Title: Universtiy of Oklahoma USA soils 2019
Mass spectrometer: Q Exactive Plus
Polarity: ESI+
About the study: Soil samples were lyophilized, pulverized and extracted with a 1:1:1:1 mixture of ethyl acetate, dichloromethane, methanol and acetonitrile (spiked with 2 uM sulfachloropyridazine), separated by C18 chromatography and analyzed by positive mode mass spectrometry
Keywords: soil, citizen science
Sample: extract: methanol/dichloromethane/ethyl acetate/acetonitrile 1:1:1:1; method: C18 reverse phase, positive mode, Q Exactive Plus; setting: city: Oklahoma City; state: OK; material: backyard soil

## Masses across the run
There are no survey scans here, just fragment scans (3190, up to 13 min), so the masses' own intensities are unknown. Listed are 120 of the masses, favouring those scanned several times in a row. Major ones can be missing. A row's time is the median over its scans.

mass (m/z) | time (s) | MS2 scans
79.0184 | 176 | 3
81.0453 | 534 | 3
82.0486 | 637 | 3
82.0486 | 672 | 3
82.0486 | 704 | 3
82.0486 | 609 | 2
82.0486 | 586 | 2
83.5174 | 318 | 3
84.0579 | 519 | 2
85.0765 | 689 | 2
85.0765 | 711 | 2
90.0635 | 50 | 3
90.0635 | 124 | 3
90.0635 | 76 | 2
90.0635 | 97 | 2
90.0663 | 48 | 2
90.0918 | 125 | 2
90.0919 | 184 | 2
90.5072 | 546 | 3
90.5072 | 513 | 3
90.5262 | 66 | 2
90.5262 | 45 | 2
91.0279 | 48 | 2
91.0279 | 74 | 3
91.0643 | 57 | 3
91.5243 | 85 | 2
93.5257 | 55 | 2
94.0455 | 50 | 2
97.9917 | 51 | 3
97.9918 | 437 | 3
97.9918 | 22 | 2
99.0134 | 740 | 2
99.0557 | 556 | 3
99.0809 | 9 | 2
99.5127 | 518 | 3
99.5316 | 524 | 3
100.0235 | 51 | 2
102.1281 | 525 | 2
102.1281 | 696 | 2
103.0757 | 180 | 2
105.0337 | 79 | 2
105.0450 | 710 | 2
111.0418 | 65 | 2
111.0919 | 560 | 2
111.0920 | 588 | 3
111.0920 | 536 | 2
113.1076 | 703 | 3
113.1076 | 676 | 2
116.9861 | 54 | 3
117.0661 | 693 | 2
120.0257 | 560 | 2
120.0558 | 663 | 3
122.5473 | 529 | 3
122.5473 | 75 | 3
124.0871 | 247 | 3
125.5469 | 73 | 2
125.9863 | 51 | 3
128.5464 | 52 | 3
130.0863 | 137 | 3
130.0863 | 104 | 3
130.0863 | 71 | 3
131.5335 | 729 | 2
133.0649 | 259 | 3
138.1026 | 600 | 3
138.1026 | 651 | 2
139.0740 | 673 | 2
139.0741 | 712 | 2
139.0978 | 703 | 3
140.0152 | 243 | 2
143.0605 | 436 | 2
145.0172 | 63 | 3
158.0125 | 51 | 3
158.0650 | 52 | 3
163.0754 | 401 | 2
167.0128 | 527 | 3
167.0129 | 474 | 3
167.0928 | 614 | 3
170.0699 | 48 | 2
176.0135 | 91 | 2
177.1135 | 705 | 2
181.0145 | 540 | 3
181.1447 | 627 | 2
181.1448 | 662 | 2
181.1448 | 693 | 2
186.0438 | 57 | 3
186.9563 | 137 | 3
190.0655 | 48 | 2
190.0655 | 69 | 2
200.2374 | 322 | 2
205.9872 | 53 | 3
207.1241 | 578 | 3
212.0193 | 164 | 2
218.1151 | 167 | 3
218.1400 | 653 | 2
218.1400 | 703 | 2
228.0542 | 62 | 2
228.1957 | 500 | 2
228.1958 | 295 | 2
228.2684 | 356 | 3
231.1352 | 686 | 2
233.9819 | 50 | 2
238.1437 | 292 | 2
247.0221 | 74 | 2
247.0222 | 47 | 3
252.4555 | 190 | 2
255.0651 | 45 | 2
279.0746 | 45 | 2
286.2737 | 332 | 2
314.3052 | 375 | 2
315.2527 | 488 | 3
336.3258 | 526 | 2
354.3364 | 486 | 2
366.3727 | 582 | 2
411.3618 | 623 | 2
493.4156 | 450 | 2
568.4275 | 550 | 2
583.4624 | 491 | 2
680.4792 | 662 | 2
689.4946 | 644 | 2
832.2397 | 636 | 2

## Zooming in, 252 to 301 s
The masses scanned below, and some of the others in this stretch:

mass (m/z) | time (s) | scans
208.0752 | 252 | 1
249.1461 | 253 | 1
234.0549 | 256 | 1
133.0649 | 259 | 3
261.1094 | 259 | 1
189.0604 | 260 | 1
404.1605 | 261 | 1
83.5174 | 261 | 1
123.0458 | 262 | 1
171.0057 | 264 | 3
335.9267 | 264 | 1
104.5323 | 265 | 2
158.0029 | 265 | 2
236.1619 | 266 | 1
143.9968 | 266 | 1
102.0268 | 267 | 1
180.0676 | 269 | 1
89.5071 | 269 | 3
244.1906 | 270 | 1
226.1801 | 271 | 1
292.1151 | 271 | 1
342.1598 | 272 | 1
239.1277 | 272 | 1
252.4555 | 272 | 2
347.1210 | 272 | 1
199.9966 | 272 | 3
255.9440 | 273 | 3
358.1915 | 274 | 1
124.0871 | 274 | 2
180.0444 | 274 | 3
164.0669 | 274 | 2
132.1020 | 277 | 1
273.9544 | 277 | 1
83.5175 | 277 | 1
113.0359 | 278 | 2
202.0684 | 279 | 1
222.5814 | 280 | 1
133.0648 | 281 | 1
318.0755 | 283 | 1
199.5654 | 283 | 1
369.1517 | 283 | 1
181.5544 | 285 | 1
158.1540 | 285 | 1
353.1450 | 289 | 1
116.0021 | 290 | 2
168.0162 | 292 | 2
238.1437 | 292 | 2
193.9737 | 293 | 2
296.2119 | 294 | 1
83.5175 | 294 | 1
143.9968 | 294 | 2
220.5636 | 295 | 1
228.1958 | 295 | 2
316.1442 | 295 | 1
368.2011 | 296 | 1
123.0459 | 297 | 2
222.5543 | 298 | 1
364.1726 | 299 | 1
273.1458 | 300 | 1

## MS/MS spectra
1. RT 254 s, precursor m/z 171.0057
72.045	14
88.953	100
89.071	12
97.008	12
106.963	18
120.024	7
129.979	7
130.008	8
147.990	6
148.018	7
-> Formula: undetermined. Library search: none.

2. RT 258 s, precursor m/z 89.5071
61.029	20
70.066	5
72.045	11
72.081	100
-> Formula: undetermined. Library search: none.

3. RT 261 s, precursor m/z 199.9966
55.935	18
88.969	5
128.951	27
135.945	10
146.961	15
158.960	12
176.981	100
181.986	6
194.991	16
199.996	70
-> Reads as inorganic or metal-containing ion. Estimated probability 0.80.

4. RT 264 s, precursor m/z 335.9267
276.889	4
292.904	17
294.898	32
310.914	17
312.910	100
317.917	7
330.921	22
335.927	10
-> Reads as inorganic or metal-containing ion. Estimated probability 0.80.

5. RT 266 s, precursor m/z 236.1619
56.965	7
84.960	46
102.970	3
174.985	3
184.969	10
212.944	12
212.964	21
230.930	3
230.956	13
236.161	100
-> Reads as inorganic or metal-containing ion. Estimated probability 0.80.

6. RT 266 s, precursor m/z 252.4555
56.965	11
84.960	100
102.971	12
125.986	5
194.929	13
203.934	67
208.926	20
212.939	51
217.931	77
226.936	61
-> Reads as inorganic or metal-containing ion. Estimated probability 0.80.

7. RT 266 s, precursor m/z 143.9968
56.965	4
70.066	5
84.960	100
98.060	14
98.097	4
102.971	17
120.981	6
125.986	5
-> Likely calcium adduct ion: CaC4H5N2Na+. Estimated probability 0.80.

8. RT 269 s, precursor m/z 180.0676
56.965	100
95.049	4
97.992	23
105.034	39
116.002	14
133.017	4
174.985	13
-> Likely calcium adduct ion: CaC6H15NONa+. Estimated probability 0.58.

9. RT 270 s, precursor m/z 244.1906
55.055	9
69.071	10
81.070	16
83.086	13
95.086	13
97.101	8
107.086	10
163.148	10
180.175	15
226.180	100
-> Ion C13H26NO3+, likely [M+H]+ of C13H25NO3; structure open. Estimated probability 0.97. Likely class: Fatty Acyls.
Peak formulas, by exact mass:
- 55.055 C4H7+
- 69.071 C5H9+
- 81.070 C6H9+
- 83.086 C6H11+
- 95.086 C7H11+
- 97.101 C7H13+
- 107.086 C8H11+
- 163.148 C12H19+
- 180.175 C12H22N+ (CH2O2 + H2O lost)
- 226.180 C13H24NO2+ (H2O lost)
Structure candidates for C13H25NO3 [M+H]+, most likely first:
- 13-amino-13-oxotridecanoic acid, NC(=O)CCCCCCCCCCCC(=O)O (in silico), p=0.21
- other, p=0.79

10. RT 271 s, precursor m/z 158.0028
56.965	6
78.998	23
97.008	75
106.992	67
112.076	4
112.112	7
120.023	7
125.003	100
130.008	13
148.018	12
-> Mass differences fit CO to 130.008. Formula: undetermined. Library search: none.

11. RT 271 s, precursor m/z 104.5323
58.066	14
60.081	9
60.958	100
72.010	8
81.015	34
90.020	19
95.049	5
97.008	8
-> Formula: undetermined. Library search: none.

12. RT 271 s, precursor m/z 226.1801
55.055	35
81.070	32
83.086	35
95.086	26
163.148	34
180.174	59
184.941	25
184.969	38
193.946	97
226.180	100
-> Elutes with scan 9, and together they fit one molecule, C13H25NO3, as [M+H]+ there and [M+H-H2O]+ here. So this ion is probably C13H24NO2+.
Peak formulas, by exact mass:
- 55.055 C4H7+
- 81.070 C6H9+
- 83.086 C6H11+
- 95.086 C7H11+
- 163.148 C12H19+ (CH5NO2 lost)
- 180.174 C12H22N+ (CH2O2 lost)
- 226.180 precursor

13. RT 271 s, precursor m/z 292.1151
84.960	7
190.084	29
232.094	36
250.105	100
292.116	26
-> Mass differences fit C2H2O to 250.105, C2H4O2 to 232.094. Formula candidates: C13H19NNaO5+ 0.09. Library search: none.

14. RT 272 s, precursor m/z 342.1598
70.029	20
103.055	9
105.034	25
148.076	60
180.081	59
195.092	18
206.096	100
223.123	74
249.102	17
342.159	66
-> Ion formula probably C22H20N3O+. Estimated probability 0.51.
Peak formulas, by exact mass:
- 70.029 C3H4NO+
- 103.055 C8H7+
- 105.034 C7H5O+
- 148.076 C9H10NO+
- 180.081 C13H10N+
- 195.092 C13H11N2+
- 206.096 C15H12N+
- 223.123 C15H15N2+
- 249.102 C16H13N2O+ (C6H7N lost)
- 342.159 precursor

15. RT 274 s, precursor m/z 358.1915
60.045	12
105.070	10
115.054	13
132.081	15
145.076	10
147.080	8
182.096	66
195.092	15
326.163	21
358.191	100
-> Ion C23H24N3O+, likely [M+H]+ of C23H23N3O; structure open. Estimated probability 0.89.
Peak formulas, by exact mass:
- 60.045 C2H6NO+
- 105.070 C8H9+
- 115.054 C9H7+
- 132.081 C9H10N+
- 145.076 C9H9N2+
- 147.080 C10H11O+
- 182.096 C13H12N+
- 195.092 C13H11N2+
- 358.191 precursor

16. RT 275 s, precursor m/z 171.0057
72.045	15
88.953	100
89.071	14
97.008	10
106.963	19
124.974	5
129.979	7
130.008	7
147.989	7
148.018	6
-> Formula: undetermined. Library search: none.

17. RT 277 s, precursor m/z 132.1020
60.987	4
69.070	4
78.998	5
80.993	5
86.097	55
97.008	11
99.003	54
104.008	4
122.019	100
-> Composition C6H14NO2+; not identified further. Some main peaks are unassigned, so the spectrum may be mixed.

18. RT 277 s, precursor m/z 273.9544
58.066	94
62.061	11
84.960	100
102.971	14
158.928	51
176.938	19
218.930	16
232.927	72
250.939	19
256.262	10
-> Reads as inorganic or metal-containing ion. Estimated probability 0.80.

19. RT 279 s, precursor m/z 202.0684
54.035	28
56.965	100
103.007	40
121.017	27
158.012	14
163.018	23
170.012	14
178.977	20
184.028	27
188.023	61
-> Likely calcium adduct ion: CaC6H16N3S+. Estimated probability 0.50.

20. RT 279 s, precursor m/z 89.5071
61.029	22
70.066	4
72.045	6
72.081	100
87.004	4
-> Formula: undetermined. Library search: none.

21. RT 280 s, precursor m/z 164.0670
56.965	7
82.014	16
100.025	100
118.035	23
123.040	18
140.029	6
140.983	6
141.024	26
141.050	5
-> Likely magnesium adduct ion: MgC6H10N3O+. Estimated probability 0.56.

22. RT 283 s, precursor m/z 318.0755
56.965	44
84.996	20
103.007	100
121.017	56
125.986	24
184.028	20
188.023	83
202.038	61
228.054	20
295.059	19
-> Likely calcium adduct ion: CaC13H19O5Na+. Estimated probability 0.78.

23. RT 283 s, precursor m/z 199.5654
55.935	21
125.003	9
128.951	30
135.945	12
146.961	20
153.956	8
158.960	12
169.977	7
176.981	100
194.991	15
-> Reads as inorganic or metal-containing ion. Estimated probability 0.80.

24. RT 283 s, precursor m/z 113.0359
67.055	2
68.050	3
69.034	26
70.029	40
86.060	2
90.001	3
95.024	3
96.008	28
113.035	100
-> Tentatively Uracil, O=c1cc[nH]c(=O)[nH]1 (C4H4N2O2, [M+H]+). Estimated probability 0.52.
Peak formulas, by exact mass:
- 70.029 C3H4NO+ (HNCO lost)
- 95.024 C4H3N2O+ (H2O lost)
- 96.008 C4H2NO2+ (NH3 lost)
- 113.035 precursor
Structure candidates for C4H4N2O2 [M+H]+, most likely first:
- Uracil, O=c1cc[nH]c(=O)[nH]1, p=0.52
- other, p=0.48

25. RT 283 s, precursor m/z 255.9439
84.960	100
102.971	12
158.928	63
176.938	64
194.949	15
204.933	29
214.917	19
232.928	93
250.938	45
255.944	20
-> Reads as inorganic or metal-containing ion. Estimated probability 0.80.

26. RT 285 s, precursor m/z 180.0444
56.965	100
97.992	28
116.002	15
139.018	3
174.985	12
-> Likely calcium adduct ion: CaC6H10N3O+. Estimated probability 0.59.

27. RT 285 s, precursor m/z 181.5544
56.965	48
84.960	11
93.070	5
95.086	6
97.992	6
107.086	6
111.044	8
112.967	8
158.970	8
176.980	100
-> Reads as inorganic or metal-containing ion. Estimated probability 0.80.

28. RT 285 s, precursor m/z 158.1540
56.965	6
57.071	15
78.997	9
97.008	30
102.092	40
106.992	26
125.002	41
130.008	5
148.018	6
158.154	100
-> Ion C9H20NO+, likely [M+H]+ of C9H19NO; structure open.

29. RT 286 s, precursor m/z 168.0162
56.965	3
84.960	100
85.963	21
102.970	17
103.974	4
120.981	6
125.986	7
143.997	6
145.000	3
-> Reads as inorganic or metal-containing ion. Estimated probability 0.80.

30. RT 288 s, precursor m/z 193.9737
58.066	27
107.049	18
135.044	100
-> Formula: undetermined. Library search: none.

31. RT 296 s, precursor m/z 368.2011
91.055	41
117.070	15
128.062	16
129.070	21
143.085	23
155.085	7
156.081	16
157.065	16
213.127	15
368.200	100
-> Ion formula probably C26H26NO+. Estimated probability 0.68.
Peak formulas, by exact mass:
- 91.055 C7H7+
- 117.070 C9H9+
- 128.062 C10H8+•
- 129.070 C10H9+
- 143.085 C11H11+
- 155.085 C12H11+
- 156.081 C11H10N+
- 157.065 C11H9O+
- 213.127 C15H17O+
- 368.200 precursor

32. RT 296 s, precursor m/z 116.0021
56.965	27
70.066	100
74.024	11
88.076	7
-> Formula: undetermined. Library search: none.

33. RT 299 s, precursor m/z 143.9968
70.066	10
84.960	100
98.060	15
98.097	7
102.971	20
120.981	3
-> Likely calcium adduct ion: CaC4H5N2Na+. A better scan would help confirm this. Estimated probability 0.78.

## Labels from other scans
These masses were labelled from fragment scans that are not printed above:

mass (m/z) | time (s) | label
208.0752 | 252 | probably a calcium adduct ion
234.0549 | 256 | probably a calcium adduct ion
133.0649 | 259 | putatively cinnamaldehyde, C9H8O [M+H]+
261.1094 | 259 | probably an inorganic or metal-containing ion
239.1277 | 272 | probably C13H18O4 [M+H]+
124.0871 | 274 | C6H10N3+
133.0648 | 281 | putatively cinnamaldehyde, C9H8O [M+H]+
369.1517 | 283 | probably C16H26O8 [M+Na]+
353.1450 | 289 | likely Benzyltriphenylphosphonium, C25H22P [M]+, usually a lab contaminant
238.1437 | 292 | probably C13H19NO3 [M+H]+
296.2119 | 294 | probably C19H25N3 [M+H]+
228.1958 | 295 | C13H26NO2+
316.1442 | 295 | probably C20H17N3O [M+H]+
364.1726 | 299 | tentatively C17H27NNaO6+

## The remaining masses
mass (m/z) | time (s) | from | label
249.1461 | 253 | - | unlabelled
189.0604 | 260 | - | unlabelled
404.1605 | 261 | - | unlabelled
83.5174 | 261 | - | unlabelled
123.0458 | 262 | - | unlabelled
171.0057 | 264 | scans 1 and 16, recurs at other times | unlabelled (perhaps background, or a peak's tail)
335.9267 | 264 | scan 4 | probably an inorganic or metal-containing ion
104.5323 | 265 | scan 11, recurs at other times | unlabelled (perhaps background, or a peak's tail)
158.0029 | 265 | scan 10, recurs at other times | unlabelled (perhaps background, or a peak's tail)
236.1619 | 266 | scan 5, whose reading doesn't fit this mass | unlabelled
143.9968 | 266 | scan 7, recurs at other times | probably a calcium adduct ion (perhaps background, or a peak's tail)
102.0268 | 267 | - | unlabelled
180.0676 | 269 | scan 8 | probably a calcium adduct ion
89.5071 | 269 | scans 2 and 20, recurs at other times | unlabelled (perhaps background, or a peak's tail)
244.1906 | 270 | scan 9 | probably C13H25NO3 [M+H]+
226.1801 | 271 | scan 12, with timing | probably [M+H-H2O]+ of the molecule that gives 244.1906 (C13H25NO3)
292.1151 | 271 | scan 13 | unlabelled
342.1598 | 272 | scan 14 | tentatively C22H20N3O+
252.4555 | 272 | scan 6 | probably an inorganic or metal-containing ion
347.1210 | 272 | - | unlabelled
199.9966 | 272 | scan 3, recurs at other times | probably an inorganic or metal-containing ion (perhaps background, or a peak's tail)
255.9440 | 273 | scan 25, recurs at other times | probably an inorganic or metal-containing ion (perhaps background, or a peak's tail)
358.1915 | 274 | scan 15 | probably C23H23N3O [M+H]+
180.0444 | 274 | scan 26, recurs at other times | probably a calcium adduct ion (perhaps background, or a peak's tail)
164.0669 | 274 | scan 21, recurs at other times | probably a magnesium adduct ion (perhaps background, or a peak's tail)
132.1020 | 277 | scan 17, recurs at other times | probably C6H14NO2+ (the spectrum may be mixed) (perhaps background, or a peak's tail)
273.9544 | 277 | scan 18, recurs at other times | probably an inorganic or metal-containing ion (perhaps background, or a peak's tail)
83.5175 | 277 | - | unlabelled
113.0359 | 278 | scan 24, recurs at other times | tentatively Uracil, C4H4N2O2 [M+H]+ (perhaps background, or a peak's tail)
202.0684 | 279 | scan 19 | probably a calcium adduct ion
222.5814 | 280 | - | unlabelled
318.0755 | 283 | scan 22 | probably a calcium adduct ion
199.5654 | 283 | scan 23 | probably an inorganic or metal-containing ion
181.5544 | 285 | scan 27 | probably an inorganic or metal-containing ion
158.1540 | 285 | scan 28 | probably C9H19NO [M+H]+
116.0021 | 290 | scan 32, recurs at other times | unlabelled (perhaps background, or a peak's tail)
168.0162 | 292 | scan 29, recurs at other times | probably an inorganic or metal-containing ion (perhaps background, or a peak's tail)
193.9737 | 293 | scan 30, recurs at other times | unlabelled (perhaps background, or a peak's tail)
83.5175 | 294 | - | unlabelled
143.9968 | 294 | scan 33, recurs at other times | probably a calcium adduct ion (perhaps background, or a peak's tail)
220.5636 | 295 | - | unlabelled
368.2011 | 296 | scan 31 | tentatively C26H26NO+
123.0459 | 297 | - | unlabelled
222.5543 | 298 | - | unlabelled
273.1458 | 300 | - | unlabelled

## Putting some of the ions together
- At 270 s, 2 masses probably come from one molecule, C13H25NO3: 244.1906 [M+H]+ and 226.1801 [M+H-H2O]+.